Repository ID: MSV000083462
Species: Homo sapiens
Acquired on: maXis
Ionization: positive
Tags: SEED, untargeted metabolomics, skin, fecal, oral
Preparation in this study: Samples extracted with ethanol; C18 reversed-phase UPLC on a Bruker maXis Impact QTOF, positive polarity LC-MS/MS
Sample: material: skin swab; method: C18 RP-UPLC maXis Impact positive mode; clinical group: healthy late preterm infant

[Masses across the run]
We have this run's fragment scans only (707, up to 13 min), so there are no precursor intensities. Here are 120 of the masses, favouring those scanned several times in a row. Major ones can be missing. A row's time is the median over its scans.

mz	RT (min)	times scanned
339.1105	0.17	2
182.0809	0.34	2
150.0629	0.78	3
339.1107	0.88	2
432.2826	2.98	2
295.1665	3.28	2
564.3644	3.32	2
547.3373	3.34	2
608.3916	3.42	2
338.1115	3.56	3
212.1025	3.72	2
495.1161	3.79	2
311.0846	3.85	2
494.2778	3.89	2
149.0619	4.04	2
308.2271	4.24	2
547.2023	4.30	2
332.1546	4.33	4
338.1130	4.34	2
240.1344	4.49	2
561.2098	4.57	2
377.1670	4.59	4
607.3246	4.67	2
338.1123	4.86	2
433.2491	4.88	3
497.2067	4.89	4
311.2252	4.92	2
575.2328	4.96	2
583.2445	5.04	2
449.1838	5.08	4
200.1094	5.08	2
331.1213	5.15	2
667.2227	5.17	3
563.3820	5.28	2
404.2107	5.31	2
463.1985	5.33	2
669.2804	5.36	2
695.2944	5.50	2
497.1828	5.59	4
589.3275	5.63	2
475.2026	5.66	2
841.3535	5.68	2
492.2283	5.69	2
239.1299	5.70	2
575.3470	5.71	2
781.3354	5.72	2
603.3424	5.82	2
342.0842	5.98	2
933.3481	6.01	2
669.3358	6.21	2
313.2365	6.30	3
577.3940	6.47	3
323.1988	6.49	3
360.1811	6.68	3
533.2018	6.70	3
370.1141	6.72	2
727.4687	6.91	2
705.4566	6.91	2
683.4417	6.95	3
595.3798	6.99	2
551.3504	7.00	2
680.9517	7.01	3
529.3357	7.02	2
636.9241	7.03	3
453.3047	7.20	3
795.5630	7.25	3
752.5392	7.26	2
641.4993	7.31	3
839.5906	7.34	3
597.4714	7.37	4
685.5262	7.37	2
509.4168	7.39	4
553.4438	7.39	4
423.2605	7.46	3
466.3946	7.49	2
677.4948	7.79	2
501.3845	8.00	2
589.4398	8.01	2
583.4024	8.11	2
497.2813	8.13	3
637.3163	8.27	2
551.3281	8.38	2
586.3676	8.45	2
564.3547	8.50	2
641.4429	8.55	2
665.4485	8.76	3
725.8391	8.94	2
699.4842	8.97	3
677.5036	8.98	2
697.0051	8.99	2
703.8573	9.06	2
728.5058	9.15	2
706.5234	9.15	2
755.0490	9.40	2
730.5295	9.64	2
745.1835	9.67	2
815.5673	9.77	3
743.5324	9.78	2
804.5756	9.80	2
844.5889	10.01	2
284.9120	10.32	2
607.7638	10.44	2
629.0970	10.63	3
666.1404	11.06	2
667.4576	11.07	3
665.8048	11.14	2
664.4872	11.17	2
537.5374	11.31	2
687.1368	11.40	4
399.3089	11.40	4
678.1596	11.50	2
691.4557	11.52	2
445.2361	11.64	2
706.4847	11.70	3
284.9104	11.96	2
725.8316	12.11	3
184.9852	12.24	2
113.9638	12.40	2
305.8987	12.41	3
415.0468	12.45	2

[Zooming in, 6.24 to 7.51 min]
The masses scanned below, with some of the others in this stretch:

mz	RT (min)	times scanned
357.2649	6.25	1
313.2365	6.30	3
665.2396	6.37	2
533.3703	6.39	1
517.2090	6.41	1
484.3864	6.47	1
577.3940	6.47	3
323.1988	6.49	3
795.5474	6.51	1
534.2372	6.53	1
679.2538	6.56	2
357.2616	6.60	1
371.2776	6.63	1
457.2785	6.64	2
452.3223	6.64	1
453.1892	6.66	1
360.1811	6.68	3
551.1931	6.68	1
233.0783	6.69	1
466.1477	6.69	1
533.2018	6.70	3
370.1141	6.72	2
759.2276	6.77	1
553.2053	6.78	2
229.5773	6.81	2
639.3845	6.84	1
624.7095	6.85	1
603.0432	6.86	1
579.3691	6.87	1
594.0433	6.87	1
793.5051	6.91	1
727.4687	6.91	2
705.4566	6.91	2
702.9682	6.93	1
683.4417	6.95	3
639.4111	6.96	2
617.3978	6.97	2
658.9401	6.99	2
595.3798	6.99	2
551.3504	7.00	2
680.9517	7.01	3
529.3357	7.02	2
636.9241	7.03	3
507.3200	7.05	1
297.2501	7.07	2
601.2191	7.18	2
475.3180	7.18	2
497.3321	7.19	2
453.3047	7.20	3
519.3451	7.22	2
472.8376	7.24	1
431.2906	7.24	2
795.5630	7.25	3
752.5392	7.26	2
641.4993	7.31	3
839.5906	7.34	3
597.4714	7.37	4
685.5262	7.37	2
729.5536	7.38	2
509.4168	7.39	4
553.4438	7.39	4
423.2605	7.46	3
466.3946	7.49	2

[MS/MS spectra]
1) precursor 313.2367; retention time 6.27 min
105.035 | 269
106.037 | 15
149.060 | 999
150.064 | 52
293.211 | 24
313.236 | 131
Formula candidates: C18H33O4+ 0.58. Top candidate: [M+H]+ of C18H32O4. If C18H33O4+: fragments: 149.060 C9H9O2+, 105.035 C7H5O+.

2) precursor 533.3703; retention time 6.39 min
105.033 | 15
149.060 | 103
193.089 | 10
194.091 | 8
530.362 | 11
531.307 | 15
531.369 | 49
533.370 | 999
Best ion formula, uncertain: C26H54NaO9+. Another ion of the same compound would help confirm this. Estimated probability 0.52.
Fragment ions: 149.060 C9H9O2+ | 533.370 C26H54NaO9+ precursor

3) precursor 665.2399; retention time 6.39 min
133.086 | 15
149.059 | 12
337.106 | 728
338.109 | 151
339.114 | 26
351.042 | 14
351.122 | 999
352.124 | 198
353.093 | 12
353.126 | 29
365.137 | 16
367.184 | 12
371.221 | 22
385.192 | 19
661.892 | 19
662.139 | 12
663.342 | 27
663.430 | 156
Formula candidates: C39H37O10+ 0.22.

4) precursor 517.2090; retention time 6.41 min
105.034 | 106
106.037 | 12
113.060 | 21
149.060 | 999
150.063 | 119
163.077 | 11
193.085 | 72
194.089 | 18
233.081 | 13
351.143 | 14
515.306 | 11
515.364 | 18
Best ion formula, uncertain: C27H33O10+. Estimated probability 0.90. Class: Benzene and substituted derivatives.
Fragment ions: 105.034 C7H5O+ | 149.060 C9H9O2+ | 193.085 C11H13O3+

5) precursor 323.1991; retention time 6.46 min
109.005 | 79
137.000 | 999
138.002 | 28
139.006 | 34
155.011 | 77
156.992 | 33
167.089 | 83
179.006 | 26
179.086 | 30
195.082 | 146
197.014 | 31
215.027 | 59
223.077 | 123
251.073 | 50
Best ion formula, uncertain: C15H32O5P+. Estimated probability 0.72. Class: Organic phosphonic acids and derivatives. A better scan would help confirm this.
Fragment ions: 109.005 C2H6O3P+ | 137.000 C3H6O4P+
Possible structures for C15H31O5P [M+H]+ (probability): 22% butyl 3-dibutoxyphosphorylpropanoate, CCCCOC(=O)CCP(=O)(OCCCC)OCCCC | 4% butyl 2-dibutoxyphosphorylpropanoate, CCCCOC(=O)C(C)P(=O)(OCCCC)OCCCC | 74% not listed

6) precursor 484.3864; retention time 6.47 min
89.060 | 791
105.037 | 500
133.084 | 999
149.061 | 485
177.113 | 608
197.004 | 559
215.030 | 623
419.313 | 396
Best ion formula, uncertain: C24H54NO8+. A better scan would help confirm this. Some main peaks are unassigned, so the spectrum may be mixed.

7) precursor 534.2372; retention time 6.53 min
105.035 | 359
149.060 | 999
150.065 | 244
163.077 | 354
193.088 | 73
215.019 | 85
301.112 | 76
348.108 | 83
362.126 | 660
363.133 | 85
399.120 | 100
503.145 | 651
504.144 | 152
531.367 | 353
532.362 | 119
Best ion formula, uncertain: C27H36NO10+. Estimated probability 0.89. Class: Benzene and substituted derivatives. A better scan would help confirm this.
Fragment ions: 105.035 C7H5O+ | 149.060 C9H9O2+ | 163.077 C10H11O2+ | 193.088 C11H13O3+ | 215.019 C8H7O7+ | 301.112 C10H21O10+ | 348.108 C17H18NO7+ | 362.126 C18H20NO7+

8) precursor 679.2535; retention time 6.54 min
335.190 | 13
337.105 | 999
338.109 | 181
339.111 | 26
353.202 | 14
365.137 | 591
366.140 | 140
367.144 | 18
C38H40NaO10+; most likely C19H20O5 as [2M+Na]+. No structure assigned. Another ion of the same compound would help confirm this. Estimated probability 0.72.

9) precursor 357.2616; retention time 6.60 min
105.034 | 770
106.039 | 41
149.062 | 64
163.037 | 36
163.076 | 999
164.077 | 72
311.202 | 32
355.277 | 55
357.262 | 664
No confident match or formula.

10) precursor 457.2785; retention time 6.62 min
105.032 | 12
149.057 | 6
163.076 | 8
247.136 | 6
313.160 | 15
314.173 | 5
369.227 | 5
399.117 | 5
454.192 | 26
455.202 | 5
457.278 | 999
C22H42NaO8+; most likely C22H42O8 as [M+Na]+. No structure assigned. Estimated probability 0.73.
Fragment ions: 149.057 C7H10NaO2+ | 163.076 C10H11O2+ | 247.136 C15H19O3+ | 313.160 C14H26NaO6+ | 457.278 C22H42NaO8+ precursor
Possible structures for C22H42O8 [M+Na]+ (probability): 35% Bis[2-(2-butoxyethoxy)ethyl] hexandioate, CCCCOCCOCCOC(=O)CCCCC(=O)OCCOCCOCCCC | 6% bis[2-(2-butoxyethoxy)ethyl] 3-methylpentanedioate, CCCCOCCOCCOC(=O)CC(C)CC(=O)OCCOCCOCCCC | 5% bis[2-(2-butoxyethoxy)ethyl] 2,3-dimethylbutanedioate, CCCCOCCOCCOC(=O)C(C)C(C)C(=O)OCCOCCOCCCC | 54% not listed

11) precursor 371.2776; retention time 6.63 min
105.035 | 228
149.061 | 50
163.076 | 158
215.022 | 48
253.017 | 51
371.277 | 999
Formula candidates: C21H39O5+ 0.46.

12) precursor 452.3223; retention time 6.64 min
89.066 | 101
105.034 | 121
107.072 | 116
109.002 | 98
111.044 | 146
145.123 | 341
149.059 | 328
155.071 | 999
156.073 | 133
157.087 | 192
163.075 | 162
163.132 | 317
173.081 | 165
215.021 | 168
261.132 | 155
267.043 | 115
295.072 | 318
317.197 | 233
Comes out with scan 10, and the two masses fit one molecule, C22H42O8, as [M+Na]+ there and [M+NH4]+ here. [M+NH4]+ of C22H42O8; best candidate, uncertain: Bis[2-(2-butoxyethoxy)ethyl] hexandioate, CCCCOCCOCCOC(=O)CCCCC(=O)OCCOCCOCCCC. Estimated probability 0.64.
Fragment ions: 105.034 C7H5O+ | 107.072 C4H11O3+ | 111.044 C6H7O2+ | 145.123 C8H17O2+ | 149.059 C9H9O2+ | 155.071 C8H11O3+ | 157.087 C8H13O3+ | 163.075 C10H11O2+ | 163.132 C8H19O3+ | 173.081 C8H13O4+
Possible structures for C22H42O8 [M+NH4]+ (probability): 64% Bis[2-(2-butoxyethoxy)ethyl] hexandioate, CCCCOCCOCCOC(=O)CCCCC(=O)OCCOCCOCCCC | 5% bis[2-[2-(2-methylpropoxy)ethoxy]ethyl] hexanedioate, CC(C)COCCOCCOC(=O)CCCCC(=O)OCCOCCOCC(C)C | 31% not listed

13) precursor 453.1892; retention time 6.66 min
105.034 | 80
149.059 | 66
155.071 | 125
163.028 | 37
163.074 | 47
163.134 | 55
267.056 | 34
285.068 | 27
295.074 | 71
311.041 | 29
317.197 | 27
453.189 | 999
Best ion formula, uncertain: C24H30NaO7+. A better scan would help confirm this. Estimated probability 0.70.
Fragment ions: 105.034 C7H5O+ | 155.071 C8H11O3+ | 163.134 C8H19O3+ | 453.189 C24H30NaO7+ precursor
Possible structures for C24H30O7 [M+Na]+ (probability): 16% CC(COCCOCCOCC(C)OC(=O)c1ccccc1)OC(=O)c1ccccc1 | 84% not listed

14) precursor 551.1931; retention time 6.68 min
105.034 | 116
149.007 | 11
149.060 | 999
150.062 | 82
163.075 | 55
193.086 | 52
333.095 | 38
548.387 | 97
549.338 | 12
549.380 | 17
C30H31O10+; most likely C30H30O10 as [M+H]+. No structure assigned. Estimated probability 0.85.
Fragment ions: 105.034 C7H5O+ | 149.060 C9H9O2+ | 163.075 C10H11O2+ | 193.086 C11H13O3+
Possible structures for C30H30O10 [M+H]+ (probability): 19% O=C(OCCOCCOC(=O)c1ccccc1C(=O)OCCOCCOC(=O)c1ccccc1)c1ccccc1 (in silico) | 81% not listed

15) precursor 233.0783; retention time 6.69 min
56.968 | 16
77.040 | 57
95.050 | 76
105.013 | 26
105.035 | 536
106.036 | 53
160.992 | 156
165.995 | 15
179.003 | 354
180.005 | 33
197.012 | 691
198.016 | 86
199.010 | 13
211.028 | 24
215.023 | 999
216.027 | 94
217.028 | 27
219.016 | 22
Ion formula C11H14NaO4+; adduct and structure open. Another ion of the same compound would help confirm this. Some main peaks are unassigned, so the spectrum may be mixed.

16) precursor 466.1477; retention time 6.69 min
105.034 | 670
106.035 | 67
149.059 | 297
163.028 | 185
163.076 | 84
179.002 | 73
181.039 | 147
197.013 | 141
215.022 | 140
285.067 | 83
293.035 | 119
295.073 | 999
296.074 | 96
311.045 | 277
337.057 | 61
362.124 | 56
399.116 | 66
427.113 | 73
Formula candidates: C17H28N3O10S+ 0.10.

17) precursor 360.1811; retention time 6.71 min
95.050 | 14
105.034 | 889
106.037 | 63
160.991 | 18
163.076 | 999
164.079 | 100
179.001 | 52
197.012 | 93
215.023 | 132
[M+NH4]+ of C20H22O5; best candidate, uncertain: Di(propylene glycol) dibenzoate, CC(COCC(C)OC(=O)c1ccccc1)OC(=O)c1ccccc1. Estimated probability 0.62. Class: Benzene and substituted derivatives.
Fragment ions: 105.034 C7H5O+ | 163.076 C10H11O2+
Possible structures for C20H22O5 [M+NH4]+ (probability): 62% Di(propylene glycol) dibenzoate, CC(COCC(C)OC(=O)c1ccccc1)OC(=O)c1ccccc1 | 14% 2-(2-benzoyloxypropoxy)propyl benzoate, CC(COC(=O)c1ccccc1)OCC(C)OC(=O)c1ccccc1 | 6% 2-(1-benzoyloxypropan-2-yloxy)propyl benzoate, CC(COC(=O)c1ccccc1)OC(C)COC(=O)c1ccccc1 | 4% 3-(3-benzoyloxypropoxy)propyl benzoate, O=C(OCCCOCCCOC(=O)c1ccccc1)c1ccccc1 | 14% not listed

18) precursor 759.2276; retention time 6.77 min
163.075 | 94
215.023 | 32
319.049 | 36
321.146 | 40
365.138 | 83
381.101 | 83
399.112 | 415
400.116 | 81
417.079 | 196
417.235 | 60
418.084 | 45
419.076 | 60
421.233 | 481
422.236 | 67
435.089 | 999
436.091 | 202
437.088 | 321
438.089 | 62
Formula candidates: C32H43N2O17S+ 0.09.

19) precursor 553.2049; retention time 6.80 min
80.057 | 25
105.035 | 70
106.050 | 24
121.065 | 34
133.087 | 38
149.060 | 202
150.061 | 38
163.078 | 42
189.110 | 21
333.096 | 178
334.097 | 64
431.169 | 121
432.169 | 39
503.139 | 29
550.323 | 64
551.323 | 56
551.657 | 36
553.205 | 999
C28H34NaO10+; most likely C28H34O10 as [M+Na]+. No structure assigned. A better scan would help confirm this. Estimated probability 0.70.
Fragment ions: 105.035 C7H5O+ | 121.065 C8H9O+ | 133.087 C6H13O3+ | 149.060 C9H9O2+ | 189.110 C9H17O4+ | 553.205 C28H34NaO10+ precursor
Possible structures for C28H34O10 [M+Na]+ (probability): 26% bis[2-(2-benzoyloxyethoxy)ethyl] hexanedioate, O=C(CCCCC(=O)OCCOCCOC(=O)c1ccccc1)OCCOCCOC(=O)c1ccccc1 | 74% not listed

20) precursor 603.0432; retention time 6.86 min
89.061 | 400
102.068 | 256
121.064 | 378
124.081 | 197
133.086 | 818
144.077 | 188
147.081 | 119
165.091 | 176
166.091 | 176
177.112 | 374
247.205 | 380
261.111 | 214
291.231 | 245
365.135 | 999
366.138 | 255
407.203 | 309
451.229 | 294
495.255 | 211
Fragments with one fitting formula: 89.061 C4H9O2+. Commonly read as 89.061 (polyethylene glycol unit), though other structures fit.

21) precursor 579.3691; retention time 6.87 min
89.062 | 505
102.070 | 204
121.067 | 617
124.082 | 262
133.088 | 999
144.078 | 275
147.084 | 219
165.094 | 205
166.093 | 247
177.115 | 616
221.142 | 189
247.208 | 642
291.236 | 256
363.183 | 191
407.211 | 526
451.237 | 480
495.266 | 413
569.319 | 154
Fragments with one fitting formula: 89.062 C4H9O2+. Commonly read as 89.062 (polyethylene glycol unit), though other structures fit.

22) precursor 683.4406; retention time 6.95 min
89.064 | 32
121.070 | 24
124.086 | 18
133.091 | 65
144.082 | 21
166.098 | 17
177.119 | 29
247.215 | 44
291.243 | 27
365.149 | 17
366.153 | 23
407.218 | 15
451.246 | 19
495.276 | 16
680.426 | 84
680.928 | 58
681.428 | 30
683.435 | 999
Best ion formula, uncertain: C35H64NaO11+. A better scan would help confirm this.

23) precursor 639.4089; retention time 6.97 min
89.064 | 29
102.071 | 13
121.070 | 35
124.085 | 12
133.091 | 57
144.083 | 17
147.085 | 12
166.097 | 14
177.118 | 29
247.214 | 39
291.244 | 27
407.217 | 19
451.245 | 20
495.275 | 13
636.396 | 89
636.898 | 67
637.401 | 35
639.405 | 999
Best ion formula, uncertain: C33H60NaO10+. A better scan would help confirm this.

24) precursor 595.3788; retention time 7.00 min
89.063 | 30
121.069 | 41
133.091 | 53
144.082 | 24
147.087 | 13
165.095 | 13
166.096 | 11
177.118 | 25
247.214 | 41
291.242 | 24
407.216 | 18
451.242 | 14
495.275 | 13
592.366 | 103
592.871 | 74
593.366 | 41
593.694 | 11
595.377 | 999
Best ion formula, uncertain: C31H56NaO9+. A better scan would help confirm this.

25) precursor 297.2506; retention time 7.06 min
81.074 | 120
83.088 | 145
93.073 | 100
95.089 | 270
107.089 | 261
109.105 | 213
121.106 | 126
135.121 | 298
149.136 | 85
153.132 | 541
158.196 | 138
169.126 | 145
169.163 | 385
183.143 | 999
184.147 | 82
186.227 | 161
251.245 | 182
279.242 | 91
Mass differences fit CH2O2 to 251.245.

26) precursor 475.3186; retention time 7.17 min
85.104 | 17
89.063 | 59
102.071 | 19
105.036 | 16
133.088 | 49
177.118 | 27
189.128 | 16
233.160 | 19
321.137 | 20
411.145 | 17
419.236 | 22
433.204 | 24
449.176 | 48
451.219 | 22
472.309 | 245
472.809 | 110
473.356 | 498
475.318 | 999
Best ion formula, uncertain: C27H43N2O5+. The call may need more than this one scan.

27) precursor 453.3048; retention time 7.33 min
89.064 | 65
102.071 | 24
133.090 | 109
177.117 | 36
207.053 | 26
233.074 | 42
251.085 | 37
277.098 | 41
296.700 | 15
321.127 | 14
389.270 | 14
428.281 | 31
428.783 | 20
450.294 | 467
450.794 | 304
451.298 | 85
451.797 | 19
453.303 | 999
Best ion formula, uncertain: C22H45O9+. The call may need more than this one scan.

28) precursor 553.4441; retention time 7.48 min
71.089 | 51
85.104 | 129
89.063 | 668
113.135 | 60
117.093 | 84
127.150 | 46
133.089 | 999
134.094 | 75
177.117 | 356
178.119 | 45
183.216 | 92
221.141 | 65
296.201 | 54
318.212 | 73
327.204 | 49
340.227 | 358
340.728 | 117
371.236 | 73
Best ion formula, uncertain: C28H61N2O8+. Another ion of the same compound would help confirm this. Estimated probability 0.87.
Fragment ions: 117.093 C6H13O2+ | 296.201 C20H26NO+ | 327.204 C14H31O8+ | 371.236 C15H35N2O8+

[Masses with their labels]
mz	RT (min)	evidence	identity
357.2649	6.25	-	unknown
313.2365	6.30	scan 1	unknown
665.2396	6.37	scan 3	unknown
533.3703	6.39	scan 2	tentatively C26H54NaO9+
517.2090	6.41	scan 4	tentatively C27H33O10+
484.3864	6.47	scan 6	tentatively C24H54NO8+ (the spectrum may be mixed)
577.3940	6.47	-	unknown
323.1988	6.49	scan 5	tentatively C15H32O5P+
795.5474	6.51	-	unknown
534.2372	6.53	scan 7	tentatively C27H36NO10+
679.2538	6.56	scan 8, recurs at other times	probably C19H20O5 [2M+Na]+ (perhaps background, or a peak's tail)
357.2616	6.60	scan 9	unknown
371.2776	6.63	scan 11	unknown
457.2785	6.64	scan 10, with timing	probably [M+Na]+ of the molecule that gives 452.3223 (tentatively Bis[2-(2-butoxyethoxy)ethyl] hexandioate), usually a lab contaminant
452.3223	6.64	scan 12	tentatively Bis[2-(2-butoxyethoxy)ethyl] hexandioate, C22H42O8 [M+NH4]+, usually a lab contaminant
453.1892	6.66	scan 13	tentatively C24H30NaO7+
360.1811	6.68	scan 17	tentatively Di(propylene glycol) dibenzoate, C20H22O5 [M+NH4]+, usually a lab contaminant
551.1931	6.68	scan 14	probably C30H30O10 [M+H]+
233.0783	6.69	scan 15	probably C11H14NaO4+ (the spectrum may be mixed)
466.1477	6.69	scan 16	unknown
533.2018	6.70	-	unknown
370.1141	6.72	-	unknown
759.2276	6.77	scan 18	unknown
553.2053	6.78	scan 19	probably C28H34O10 [M+Na]+
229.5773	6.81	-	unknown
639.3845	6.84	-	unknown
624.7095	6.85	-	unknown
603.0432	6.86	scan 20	unknown
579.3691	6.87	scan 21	unknown
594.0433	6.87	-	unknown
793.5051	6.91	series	probably an ethoxylated polymer, one of a series 44.026 Da apart in neutral mass
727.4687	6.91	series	probably an ethoxylated polymer, one of a series 44.026 Da apart in neutral mass
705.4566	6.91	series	probably an ethoxylated polymer, one of a series 44.026 Da apart in neutral mass
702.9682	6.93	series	probably an ethoxylated polymer, one of a series 44.026 Da apart in neutral mass
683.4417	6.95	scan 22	tentatively C35H64NaO11+, in a PEG-type series, so probably a contaminant
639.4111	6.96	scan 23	tentatively C33H60NaO10+
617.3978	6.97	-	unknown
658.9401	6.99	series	probably an ethoxylated polymer, one of a series 44.026 Da apart in neutral mass
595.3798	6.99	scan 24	tentatively C31H56NaO9+
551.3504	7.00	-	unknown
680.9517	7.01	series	probably an ethoxylated polymer, one of a series 44.026 Da apart in neutral mass
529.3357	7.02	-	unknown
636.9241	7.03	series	probably an ethoxylated polymer, one of a series 44.026 Da apart in neutral mass
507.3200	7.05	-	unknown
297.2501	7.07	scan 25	unknown
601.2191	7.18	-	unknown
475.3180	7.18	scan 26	tentatively C27H43N2O5+
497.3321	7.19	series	probably an ethoxylated polymer, one of a series 44.026 Da apart in neutral mass
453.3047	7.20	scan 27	tentatively C22H45O9+, in a PEG-type series, so probably a contaminant
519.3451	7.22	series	probably an ethoxylated polymer, one of a series 44.026 Da apart in neutral mass
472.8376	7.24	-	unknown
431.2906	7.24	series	probably an ethoxylated polymer, one of a series 44.026 Da apart in neutral mass
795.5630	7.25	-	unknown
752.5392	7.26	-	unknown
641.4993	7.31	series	probably an ethoxylated polymer, one of a series 44.026 Da apart in neutral mass
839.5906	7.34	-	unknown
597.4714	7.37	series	probably an ethoxylated polymer, one of a series 44.026 Da apart in neutral mass
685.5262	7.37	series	probably an ethoxylated polymer, one of a series 44.026 Da apart in neutral mass
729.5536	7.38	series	probably an ethoxylated polymer, one of a series 44.026 Da apart in neutral mass
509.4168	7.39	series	probably an ethoxylated polymer, one of a series 44.026 Da apart in neutral mass
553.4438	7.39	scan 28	tentatively C28H61N2O8+
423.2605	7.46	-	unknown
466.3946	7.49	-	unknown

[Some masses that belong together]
- At 6.64 min, 2 masses probably come from one molecule, tentatively Bis[2-(2-butoxyethoxy)ethyl] hexandioate (C22H42O8), usually a lab contaminant: 452.3223 [M+NH4]+ and 457.2785 [M+Na]+.